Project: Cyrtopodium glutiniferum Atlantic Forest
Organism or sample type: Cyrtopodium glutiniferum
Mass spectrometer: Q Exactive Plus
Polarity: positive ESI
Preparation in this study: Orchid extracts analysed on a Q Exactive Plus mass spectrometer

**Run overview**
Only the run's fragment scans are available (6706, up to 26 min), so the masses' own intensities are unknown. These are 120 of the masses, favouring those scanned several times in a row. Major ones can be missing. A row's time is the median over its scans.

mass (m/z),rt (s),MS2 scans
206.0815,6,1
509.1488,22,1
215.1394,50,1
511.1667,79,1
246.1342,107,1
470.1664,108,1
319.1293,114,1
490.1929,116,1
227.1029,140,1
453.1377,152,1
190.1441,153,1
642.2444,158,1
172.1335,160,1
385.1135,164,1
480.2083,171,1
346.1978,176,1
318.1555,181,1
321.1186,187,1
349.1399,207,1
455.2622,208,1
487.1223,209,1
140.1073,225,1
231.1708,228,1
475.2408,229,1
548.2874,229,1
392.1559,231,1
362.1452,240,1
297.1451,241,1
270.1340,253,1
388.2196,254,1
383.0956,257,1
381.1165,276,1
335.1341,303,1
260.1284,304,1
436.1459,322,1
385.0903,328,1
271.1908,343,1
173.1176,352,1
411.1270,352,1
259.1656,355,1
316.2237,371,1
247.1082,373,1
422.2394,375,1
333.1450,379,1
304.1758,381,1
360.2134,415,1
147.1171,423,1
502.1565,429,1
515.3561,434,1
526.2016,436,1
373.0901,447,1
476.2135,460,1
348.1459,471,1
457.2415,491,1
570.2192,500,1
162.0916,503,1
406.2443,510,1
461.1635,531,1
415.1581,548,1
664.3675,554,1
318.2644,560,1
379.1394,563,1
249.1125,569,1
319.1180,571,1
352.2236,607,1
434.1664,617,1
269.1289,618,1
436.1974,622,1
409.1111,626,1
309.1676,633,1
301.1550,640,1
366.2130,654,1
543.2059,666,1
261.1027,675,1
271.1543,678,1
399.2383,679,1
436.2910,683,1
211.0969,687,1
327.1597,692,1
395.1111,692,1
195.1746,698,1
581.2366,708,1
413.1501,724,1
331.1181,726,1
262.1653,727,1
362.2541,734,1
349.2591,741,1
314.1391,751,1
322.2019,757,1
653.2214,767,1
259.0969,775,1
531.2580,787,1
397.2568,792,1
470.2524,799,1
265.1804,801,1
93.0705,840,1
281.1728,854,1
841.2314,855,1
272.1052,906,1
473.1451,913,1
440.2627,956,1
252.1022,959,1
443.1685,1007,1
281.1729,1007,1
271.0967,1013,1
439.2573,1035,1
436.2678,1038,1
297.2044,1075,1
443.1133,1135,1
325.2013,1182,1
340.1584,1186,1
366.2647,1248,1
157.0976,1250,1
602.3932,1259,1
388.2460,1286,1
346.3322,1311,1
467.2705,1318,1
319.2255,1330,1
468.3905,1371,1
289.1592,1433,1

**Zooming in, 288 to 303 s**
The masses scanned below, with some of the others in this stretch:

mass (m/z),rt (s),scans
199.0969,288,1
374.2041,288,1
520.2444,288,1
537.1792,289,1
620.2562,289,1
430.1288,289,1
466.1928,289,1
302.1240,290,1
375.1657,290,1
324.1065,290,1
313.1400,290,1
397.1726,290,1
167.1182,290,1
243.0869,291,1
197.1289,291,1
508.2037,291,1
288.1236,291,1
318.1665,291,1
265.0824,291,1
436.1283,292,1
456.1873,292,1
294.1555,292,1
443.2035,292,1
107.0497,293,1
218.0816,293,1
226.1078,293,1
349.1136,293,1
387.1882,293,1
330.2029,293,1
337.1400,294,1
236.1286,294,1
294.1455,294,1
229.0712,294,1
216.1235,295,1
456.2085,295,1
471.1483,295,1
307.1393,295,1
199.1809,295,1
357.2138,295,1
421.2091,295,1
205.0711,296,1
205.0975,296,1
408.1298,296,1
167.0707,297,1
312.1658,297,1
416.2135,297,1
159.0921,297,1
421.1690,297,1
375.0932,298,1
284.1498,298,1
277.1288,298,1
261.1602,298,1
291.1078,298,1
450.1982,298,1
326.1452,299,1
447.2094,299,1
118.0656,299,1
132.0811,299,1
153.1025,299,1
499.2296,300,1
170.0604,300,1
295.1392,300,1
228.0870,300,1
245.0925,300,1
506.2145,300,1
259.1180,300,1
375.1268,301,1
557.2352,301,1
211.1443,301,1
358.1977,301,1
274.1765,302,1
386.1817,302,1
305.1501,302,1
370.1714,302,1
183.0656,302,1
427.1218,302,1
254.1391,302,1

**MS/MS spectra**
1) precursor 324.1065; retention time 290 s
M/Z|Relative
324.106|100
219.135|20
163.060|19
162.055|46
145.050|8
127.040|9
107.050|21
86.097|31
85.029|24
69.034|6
Likely formula C13H19NO7 ([M+Na]+, ion C13H19NNaO7+). This ion alone may not settle the call. (p = 0.80).
Annotated peaks: 69.034: C4H5O+; 85.029: C4H5O2+; 86.097: C5H12N+; 107.050: C7H7O+; 127.040: C6H7O3+; 145.050: C6H9O4+; 162.055: C9H8NO2+; 324.106: precursor

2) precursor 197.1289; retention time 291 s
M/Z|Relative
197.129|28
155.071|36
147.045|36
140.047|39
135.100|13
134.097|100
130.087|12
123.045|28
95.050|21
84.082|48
Likely formula C10H16N2O2 ([M+H]+, ion C10H17N2O2+). (p = 0.71).
Ranked candidates for C10H16N2O2 [M+H]+: 0.19 alpha-Amino-1H-pyrrole-1-hexanoic acid, NC(CCCCn1cccc1)C(=O)O; 0.05 Amyclenomycin, NC1C=CC(CCC(N)C(=O)O)C=C1; 0.76 something else
Annotated peaks: 84.082: C5H10N+; 95.050: C6H7O+; 123.045: C7H7O2+ (C3H10N2 lost); 130.087: C6H12NO2+ (C4H5N lost); 134.097: C9H12N+ (CH5NO2 lost); 197.129: precursor

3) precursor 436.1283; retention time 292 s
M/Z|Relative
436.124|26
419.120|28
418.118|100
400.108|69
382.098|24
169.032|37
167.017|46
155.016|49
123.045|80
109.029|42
Likely iron adduct ion: FeC16H30NO9+. (p = 0.51)

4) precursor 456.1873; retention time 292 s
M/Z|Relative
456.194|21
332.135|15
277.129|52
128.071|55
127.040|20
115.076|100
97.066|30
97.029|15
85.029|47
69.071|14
Ion formula probably C21H30NO10+. This ion alone may not settle the call. (p = 0.61).
Annotated peaks: 69.071: C5H9+; 85.029: C4H5O2+; 97.029: C5H5O2+; 97.066: C6H9O+; 115.076: C6H11O2+; 127.040: C6H7O3+; 128.071: C6H10NO2+; 277.129: C12H21O7+; 456.194: precursor

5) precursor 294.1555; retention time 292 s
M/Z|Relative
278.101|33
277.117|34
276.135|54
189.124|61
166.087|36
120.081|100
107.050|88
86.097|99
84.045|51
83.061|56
Ion formula probably C12H24NO7+. (p = 0.58).
Annotated peaks: 84.045: C4H6NO+; 86.097: C5H12N+; 107.050: C7H7O+; 120.081: C8H10N+; 166.087: C9H12NO2+

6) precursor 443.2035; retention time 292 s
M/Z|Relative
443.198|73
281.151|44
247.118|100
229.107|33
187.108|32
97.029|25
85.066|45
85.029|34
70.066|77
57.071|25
Neutral losses: C6H10O5 to 281.151. Fragments with one fitting formula: 97.029 C5H5O2+, 85.066 C5H9O+, 85.029 C4H5O2+.

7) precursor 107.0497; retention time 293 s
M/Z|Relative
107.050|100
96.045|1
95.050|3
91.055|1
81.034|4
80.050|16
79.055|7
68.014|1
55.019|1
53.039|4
Ion formula C7H7O+; adduct and structure open. (p = 0.98).
Annotated peaks: 53.039: C4H5+ (C3H2O lost); 55.019: C3H3O+ (C4H4 lost); 79.055: C6H7+ (CO lost); 81.034: C5H5O+ (C2H2 lost); 107.050: precursor

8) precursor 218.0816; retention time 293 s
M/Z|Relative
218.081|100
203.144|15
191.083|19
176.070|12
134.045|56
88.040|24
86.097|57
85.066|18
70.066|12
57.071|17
Ion formula probably C12H12NO3+. This scan alone may not settle the call.

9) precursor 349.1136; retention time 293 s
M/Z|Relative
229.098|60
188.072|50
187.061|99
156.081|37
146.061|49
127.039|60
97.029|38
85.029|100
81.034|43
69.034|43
Neutral losses: C6H10O5 to 187.061. Fragments with one fitting formula: 156.081 C11H10N+, 146.061 C9H8NO+, 127.039 C6H7O3+, 97.029 C5H5O2+, 85.029 C4H5O2+, 81.034 C5H5O+, 69.034 C4H5O+.

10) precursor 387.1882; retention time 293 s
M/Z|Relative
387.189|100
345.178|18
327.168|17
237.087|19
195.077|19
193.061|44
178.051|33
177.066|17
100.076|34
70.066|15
Likely formula C16H26N4O7 ([M+H]+, ion C16H27N4O7+). (p = 0.77).
Annotated peaks: 70.066: C4H8N+; 100.076: C5H10NO+; 177.066: C9H9N2O2+; 178.051: C9H8NO3+; 193.061: C9H9N2O3+; 195.077: C9H11N2O3+; 237.087: C11H13N2O4+; 327.168: C14H23N4O5+ (C2H4O2 lost); 345.178: C14H25N4O6+ (C2H2O lost); 387.189: precursor

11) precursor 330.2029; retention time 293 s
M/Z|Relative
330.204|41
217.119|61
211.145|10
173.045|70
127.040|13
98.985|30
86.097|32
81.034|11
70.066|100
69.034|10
Tentatively Ile-Pro-Thr, CCC(C)C(N)C(=O)N1CCCC1C(=O)NC(C(=O)O)C(C)O or a related isomer (C15H27N3O5, [M+H]+). (p = 0.51).
Annotated peaks: 69.034: C4H5O+; 70.066: C4H8N+; 81.034: C5H5O+; 86.097: C5H12N+; 127.040: C6H7O3+; 173.045: C7H9O5+; 211.145: C11H19N2O2+; 217.119: C9H17N2O4+; 330.204: precursor

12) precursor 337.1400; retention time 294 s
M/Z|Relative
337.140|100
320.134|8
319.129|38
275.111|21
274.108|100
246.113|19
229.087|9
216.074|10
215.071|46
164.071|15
Ion formula probably C16H21N2O6+. (p = 0.66).
Annotated peaks: 164.071: C9H10NO2+; 215.071: C13H11O3+; 229.087: C14H13O3+; 246.113: C14H16NO3+ (C2H5NO3 lost); 274.108: C15H16NO4+ (CH5NO2 lost); 337.140: precursor

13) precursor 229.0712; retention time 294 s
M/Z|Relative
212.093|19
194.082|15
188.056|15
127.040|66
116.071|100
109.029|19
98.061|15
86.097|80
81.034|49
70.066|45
Fragments with one fitting formula: 127.040 C6H7O3+, 109.029 C6H5O2+, 98.061 C5H8NO+, 81.034 C5H5O+, 70.066 C4H8N+.

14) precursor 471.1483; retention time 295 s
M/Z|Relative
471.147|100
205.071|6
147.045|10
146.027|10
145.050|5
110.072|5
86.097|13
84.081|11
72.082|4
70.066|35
Fragments with one fitting formula: 145.050 C6H9O4+, 110.072 C5H8N3+, 86.097 C5H12N+, 84.081 C5H10N+, 72.082 C4H10N+, 70.066 C4H8N+.

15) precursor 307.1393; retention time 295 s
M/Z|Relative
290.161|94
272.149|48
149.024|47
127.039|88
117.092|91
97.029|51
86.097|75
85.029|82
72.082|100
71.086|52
Fragments with one fitting formula: 127.039 C6H7O3+, 117.092 C6H13O2+, 97.029 C5H5O2+, 86.097 C5H12N+, 85.029 C4H5O2+, 71.086 C5H11+.

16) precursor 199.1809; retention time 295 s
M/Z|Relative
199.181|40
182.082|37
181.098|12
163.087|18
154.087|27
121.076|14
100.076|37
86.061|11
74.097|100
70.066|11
Ion formula probably C11H23N2O+. (p = 0.60).
Ranked candidates for C11H22N2O [M+H]+: 0.14 3-cyclohexyl-1,1-diethylurea, CCN(CC)C(=O)NC1CCCCC1; 0.04 3-[(E)-3,3-dimethylbut-1-enyl]-1,1-diethylurea, CCN(CC)C(=O)NC=CC(C)(C)C; 0.82 something else
Annotated peaks: 70.066: C4H8N+; 74.097: C4H12N+; 86.061: C4H8NO+; 100.076: C5H10NO+ (C6H13N lost); 199.181: precursor

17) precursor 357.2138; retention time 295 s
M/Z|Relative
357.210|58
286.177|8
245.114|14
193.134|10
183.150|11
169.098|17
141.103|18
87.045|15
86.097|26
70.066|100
Fragments with one fitting formula: 169.098 C8H13N2O2+, 141.103 C7H13N2O+, 87.045 C4H7O2+, 86.097 C5H12N+.

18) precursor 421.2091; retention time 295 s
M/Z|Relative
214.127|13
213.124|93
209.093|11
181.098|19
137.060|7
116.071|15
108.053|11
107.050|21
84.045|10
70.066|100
Likely formula C20H28N4O6 ([M+H]+, ion C20H29N4O6+). (p = 0.86).
Ranked candidates for C20H28N4O6 [M+H]+: 0.10 O=C1CCC(C(=O)N2CCCC2C(=O)N2CCCC2C(=O)N2CCCC2C(=O)O)N1 (in silico); 0.90 something else
Annotated peaks: 70.066: C4H8N+; 84.045: C4H6NO+; 107.050: C7H7O+; 116.071: C5H10NO2+; 137.060: C8H9O2+; 181.098: C9H13N2O2+; 209.093: C10H13N2O3+; 213.124: C10H17N2O3+

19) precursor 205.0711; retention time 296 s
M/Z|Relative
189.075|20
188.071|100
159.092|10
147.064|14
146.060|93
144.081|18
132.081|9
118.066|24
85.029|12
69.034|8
Ion formula C8H13O6+; adduct and structure open. This ion alone may not settle the call. Much of the strong signal is not assigned to this ion.

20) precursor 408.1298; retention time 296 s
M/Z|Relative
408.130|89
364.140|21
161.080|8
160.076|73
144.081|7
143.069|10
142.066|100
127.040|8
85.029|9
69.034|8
Likely formula C19H21NO9 ([M+H]+, ion C19H22NO9+). (p = 0.88).
Ranked candidates for C19H21NO9 [M+H]+: 0.06 O=C(O)CC(=O)OCC1OC(OCc2cnc3ccccc3c2)C(O)C(O)C1O (in silico); 0.04 O=C(O)CC(=O)OCC1OC(OCc2ccc3cccnc3c2)C(O)C(O)C1O (in silico); 0.90 something else
Annotated peaks: 69.034: C4H5O+; 85.029: C4H5O2+; 127.040: C6H7O3+; 142.066: C10H8N+; 144.081: C10H10N+; 160.076: C10H10NO+; 364.140: C18H22NO7+ (CO2 lost); 408.130: precursor

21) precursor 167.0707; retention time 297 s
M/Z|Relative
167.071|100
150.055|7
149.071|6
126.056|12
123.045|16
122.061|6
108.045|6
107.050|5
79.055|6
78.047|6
Ion formula C9H11O3+; adduct and structure open. May be an in-source fragment.

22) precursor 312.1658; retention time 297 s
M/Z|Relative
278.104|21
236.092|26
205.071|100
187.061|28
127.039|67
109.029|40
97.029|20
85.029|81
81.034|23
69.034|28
Likely formula C12H22O8 ([M+NH4]+, ion C12H26NO8+). (p = 0.98).
Ranked candidates for C12H22O8 [M+NH4]+: 0.10 CC(=O)OCC1OC(OC(C)C(C)O)C(O)C(O)C1O (in silico); 0.90 something else
Annotated peaks: 69.034: C4H5O+; 81.034: C5H5O+; 85.029: C4H5O2+; 97.029: C5H5O2+; 109.029: C6H5O2+; 127.039: C6H7O3+

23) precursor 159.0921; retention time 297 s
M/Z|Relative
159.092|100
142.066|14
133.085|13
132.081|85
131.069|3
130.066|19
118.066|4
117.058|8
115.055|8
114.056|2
Likely formula C10H10N2 ([M+H]+, ion C10H11N2+). (p = 0.80).
Ranked candidates for C10H10N2 [M+H]+: 0.13 1,2,3,4-tetrahydropyrrolo[2,3-b]indole, c1ccc2c3c([nH]c2c1)NCC3; 0.87 something else
Annotated peaks: 115.055: C9H7+ (CH4N2 lost); 118.066: C8H8N+ (C2H3N lost); 130.066: C9H8N+ (CH3N lost); 132.081: C9H10N+ (HCN lost); 142.066: C10H8N+ (NH3 lost); 159.092: precursor

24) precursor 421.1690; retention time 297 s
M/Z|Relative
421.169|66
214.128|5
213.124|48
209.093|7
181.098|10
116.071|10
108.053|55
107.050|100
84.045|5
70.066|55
Fragments with one fitting formula: 116.071 C5H10NO2+, 107.050 C7H7O+, 84.045 C4H6NO+, 70.066 C4H8N+.

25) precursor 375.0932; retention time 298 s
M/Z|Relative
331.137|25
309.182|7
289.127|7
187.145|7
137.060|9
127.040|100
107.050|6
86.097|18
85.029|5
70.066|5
Fragments with one fitting formula: 127.040 C6H7O3+, 107.050 C7H7O+, 86.097 C5H12N+, 85.029 C4H5O2+, 70.066 C4H8N+.

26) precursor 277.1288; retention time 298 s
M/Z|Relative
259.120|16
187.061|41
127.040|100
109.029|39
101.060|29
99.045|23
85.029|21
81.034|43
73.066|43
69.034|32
Appears at about the same time as scan 22, and together they fit one molecule, C12H22O8, as [M+NH4]+ there and [M+H-H2O]+ here. Without that clue: Neutral losses: H2O to 259.120. Fragments with one fitting formula: 127.040 C6H7O3+, 101.060 C5H9O2+, 99.045 C5H7O2+, 85.029 C4H5O2+, 81.034 C5H5O+, 73.066 C4H9O+.

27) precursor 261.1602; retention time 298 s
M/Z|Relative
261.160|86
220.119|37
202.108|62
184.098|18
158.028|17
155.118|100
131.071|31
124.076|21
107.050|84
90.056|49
Likely formula C15H20N2O2 ([M+H]+, ion C15H21N2O2+). (p = 0.79).
Annotated peaks: 90.056: C3H8NO2+; 107.050: C7H7O+; 124.076: C7H10NO+; 155.118: C8H15N2O+; 261.160: precursor

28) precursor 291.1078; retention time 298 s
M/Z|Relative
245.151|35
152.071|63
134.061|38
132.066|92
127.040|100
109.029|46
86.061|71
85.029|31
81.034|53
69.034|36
Fragments with one fitting formula: 152.071 C8H10NO2+, 132.066 C5H10NO3+, 127.040 C6H7O3+, 109.029 C6H5O2+, 86.061 C4H8NO+, 85.029 C4H5O2+, 81.034 C5H5O+.

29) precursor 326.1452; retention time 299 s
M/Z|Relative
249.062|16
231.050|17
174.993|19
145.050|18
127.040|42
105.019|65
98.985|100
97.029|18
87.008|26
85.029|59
Likely formula C12H20O9 ([M+NH4]+, ion C12H24NO9+). (p = 0.99).
Ranked candidates for C12H20O9 [M+NH4]+: 0.15 CC(C)OC1OC(COC(=O)CC(=O)O)C(O)C(O)C1O (in silico); 0.06 CCCOC1OC(COC(=O)CC(=O)O)C(O)C(O)C1O (in silico); 0.79 something else
Annotated peaks: 85.029: C4H5O2+; 87.008: C3H3O3+; 97.029: C5H5O2+; 105.019: C3H5O4+; 127.040: C6H7O3+; 145.050: C6H9O4+; 249.062: C9H13O8+

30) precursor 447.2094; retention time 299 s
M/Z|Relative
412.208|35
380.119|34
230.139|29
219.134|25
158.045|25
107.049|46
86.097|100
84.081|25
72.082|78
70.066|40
Likely formula C18H30N4O9 ([M+H]+, ion C18H31N4O9+). (p = 0.93). Class: Carboxylic acids and derivatives. This scan alone may not settle the call.
Ranked candidates for C18H30N4O9 [M+H]+: 0.13 CC(=O)NC(C)C(=O)NC(CO)C(=O)NC(C(=O)NC(CCC(=O)O)C(=O)O)C(C)C (in silico); 0.87 something else
Annotated peaks: 70.066: C4H8N+; 72.082: C4H10N+; 84.081: C5H10N+; 86.097: C5H12N+; 107.049: C7H7O+; 158.045: C6H8NO4+; 219.134: C9H19N2O4+; 230.139: C11H20NO4+

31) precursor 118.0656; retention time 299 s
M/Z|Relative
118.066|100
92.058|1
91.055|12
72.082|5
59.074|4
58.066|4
Ion formula C8H8N+; adduct and structure open.

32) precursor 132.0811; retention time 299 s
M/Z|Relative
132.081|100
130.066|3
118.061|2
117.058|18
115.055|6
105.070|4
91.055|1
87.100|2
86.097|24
Ion formula C9H10N+; adduct and structure open. (p = 1.00).
Annotated peaks: 91.055: C7H7+ (C2H3N lost); 105.070: C8H9+ (HCN lost); 115.055: C9H7+ (NH3 lost); 117.058: C8H7N+•; 132.081: precursor

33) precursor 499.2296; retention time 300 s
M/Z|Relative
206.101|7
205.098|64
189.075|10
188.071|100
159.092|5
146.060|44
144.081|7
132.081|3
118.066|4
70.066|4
Fragments with one fitting formula: 146.060 C9H8NO+, 144.081 C10H10N+.

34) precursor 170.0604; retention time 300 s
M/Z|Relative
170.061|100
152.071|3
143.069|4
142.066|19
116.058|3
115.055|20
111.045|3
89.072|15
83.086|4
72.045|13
Likely formula C11H7NO ([M+H]+, ion C11H8NO+).

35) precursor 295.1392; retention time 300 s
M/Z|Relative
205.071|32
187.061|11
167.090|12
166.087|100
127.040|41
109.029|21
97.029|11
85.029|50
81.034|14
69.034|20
Comes out with scan 22, and together they fit one molecule, C12H22O8, as [M+NH4]+ there and [M+H]+ here. That would make the ion C12H23O8+.
Ranked candidates for C12H22O8 [M+H]+: 0.11 CC(=O)OCC1OC(OC(C)C(C)O)C(O)C(O)C1O (in silico); 0.89 something else
Annotated peaks: 69.034: C4H5O+; 81.034: C5H5O+; 85.029: C4H5O2+; 97.029: C5H5O2+; 109.029: C6H5O2+; 127.040: C6H7O3+; 205.071: C8H13O6+ (C4H10O2 lost)

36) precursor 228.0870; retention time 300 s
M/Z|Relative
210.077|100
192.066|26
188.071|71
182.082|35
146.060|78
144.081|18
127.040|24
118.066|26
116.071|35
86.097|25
Likely formula C10H13NO5 ([M+H]+, ion C10H14NO5+). (p = 0.85).
Annotated peaks: 116.071: C5H10NO2+; 118.066: C8H8N+; 127.040: C6H7O3+; 146.060: C9H8NO+; 182.082: C9H12NO3+ (CH2O2 lost); 192.066: C10H10NO3+ (2 H2O lost); 210.077: C10H12NO4+ (H2O lost)

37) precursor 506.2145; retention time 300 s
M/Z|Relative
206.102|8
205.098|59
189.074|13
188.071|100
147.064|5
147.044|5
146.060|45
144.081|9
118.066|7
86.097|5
Fragments with one fitting formula: 146.060 C9H8NO+, 144.081 C10H10N+, 118.066 C8H8N+, 86.097 C5H12N+.

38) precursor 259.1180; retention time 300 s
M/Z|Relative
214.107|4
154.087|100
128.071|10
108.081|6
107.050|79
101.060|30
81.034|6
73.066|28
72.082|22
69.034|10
Comes out with scan 22, and together they fit one molecule, C12H22O8, as [M+NH4]+ there and [M+H-2H2O]+ here. So this ion is probably C12H19O6+.
Annotated peaks: 69.034: C4H5O+; 73.066: C4H9O+; 81.034: C5H5O+; 101.060: C5H9O2+; 107.050: C7H7O+

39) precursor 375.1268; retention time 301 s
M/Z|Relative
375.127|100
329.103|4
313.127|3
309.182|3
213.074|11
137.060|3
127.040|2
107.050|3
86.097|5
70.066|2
Neutral losses: C6H10O5 to 213.074. Fragments with one fitting formula: 127.040 C6H7O3+, 107.050 C7H7O+, 86.097 C5H12N+, 70.066 C4H8N+.

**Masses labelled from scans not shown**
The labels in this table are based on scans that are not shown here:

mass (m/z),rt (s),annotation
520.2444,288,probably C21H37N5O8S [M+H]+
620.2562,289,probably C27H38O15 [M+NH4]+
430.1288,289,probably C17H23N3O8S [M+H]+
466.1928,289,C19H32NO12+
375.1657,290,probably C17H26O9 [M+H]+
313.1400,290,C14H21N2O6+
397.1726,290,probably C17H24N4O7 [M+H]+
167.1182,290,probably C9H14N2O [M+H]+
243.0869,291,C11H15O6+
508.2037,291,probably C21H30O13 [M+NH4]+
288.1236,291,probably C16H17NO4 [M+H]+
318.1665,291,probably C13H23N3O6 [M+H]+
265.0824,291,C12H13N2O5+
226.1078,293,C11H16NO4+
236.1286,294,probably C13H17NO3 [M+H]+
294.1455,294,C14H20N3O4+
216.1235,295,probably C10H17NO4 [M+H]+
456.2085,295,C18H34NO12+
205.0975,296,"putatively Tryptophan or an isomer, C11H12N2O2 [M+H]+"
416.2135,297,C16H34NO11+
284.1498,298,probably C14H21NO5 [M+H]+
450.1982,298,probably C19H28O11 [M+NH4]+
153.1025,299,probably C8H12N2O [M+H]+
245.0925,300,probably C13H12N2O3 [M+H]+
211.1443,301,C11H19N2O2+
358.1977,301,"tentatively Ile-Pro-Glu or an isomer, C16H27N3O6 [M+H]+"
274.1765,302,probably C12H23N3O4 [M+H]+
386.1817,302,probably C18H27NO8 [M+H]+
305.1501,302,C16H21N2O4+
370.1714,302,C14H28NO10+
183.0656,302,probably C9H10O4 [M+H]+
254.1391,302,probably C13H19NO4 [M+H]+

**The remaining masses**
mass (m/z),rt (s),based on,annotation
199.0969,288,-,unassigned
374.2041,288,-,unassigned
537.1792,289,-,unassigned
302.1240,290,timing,probably [M+H]+ of the molecule that gives 324.1065 (C13H19NO7)
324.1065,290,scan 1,probably C13H19NO7 [M+Na]+
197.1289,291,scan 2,probably C10H16N2O2 [M+H]+
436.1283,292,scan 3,probably an iron adduct ion
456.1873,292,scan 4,tentatively C21H30NO10+
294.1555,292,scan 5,tentatively C12H24NO7+
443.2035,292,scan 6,unassigned
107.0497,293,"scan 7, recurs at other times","C7H7O+ (perhaps background, or a peak's tail)"
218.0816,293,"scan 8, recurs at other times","tentatively C12H12NO3+ (perhaps background, or a peak's tail)"
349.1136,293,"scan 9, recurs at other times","unassigned (perhaps background, or a peak's tail)"
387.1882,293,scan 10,probably C16H26N4O7 [M+H]+
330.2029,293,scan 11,"tentatively Ile-Pro-Thr or an isomer, C15H27N3O5 [M+H]+"
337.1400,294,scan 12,tentatively C16H21N2O6+
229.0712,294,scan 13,unassigned
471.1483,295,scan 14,unassigned
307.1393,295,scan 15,unassigned
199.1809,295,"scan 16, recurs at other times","tentatively C11H23N2O+ (perhaps background, or a peak's tail)"
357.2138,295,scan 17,unassigned
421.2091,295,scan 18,probably C20H28N4O6 [M+H]+
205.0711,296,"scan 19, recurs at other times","probably C8H13O6+ (the spectrum may be mixed) (perhaps background, or a peak's tail)"
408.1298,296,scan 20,probably C19H21NO9 [M+H]+
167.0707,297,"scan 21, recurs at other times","probably C9H11O3+ (perhaps background, or a peak's tail)"
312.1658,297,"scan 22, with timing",probably [M+NH4]+ of the molecule that gives 295.1392 (C12H22O8)
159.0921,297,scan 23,probably C10H10N2 [M+H]+
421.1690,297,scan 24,unassigned
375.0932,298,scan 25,unassigned
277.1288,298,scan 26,unassigned
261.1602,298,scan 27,probably C15H20N2O2 [M+H]+
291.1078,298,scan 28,unassigned
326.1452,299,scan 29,probably C12H20O9 [M+NH4]+
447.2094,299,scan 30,probably C18H30N4O9 [M+H]+
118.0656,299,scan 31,probably C8H8N+
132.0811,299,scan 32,C9H10N+
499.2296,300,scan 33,unassigned
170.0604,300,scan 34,probably C11H7NO [M+H]+
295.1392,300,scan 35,probably C12H22O8 [M+H]+
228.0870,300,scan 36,probably C10H13NO5 [M+H]+
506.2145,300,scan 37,unassigned
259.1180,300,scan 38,probably C12H19O6+
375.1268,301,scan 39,unassigned
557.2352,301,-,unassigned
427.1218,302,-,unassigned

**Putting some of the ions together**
- At 290 s, 2 masses probably come from one molecule, C13H19NO7: 324.1065 [M+Na]+ and 302.1240 [M+H]+.
- At 300 s, 2 masses probably come from one molecule, C12H22O8: 295.1392 [M+H]+ and 312.1658 [M+NH4]+.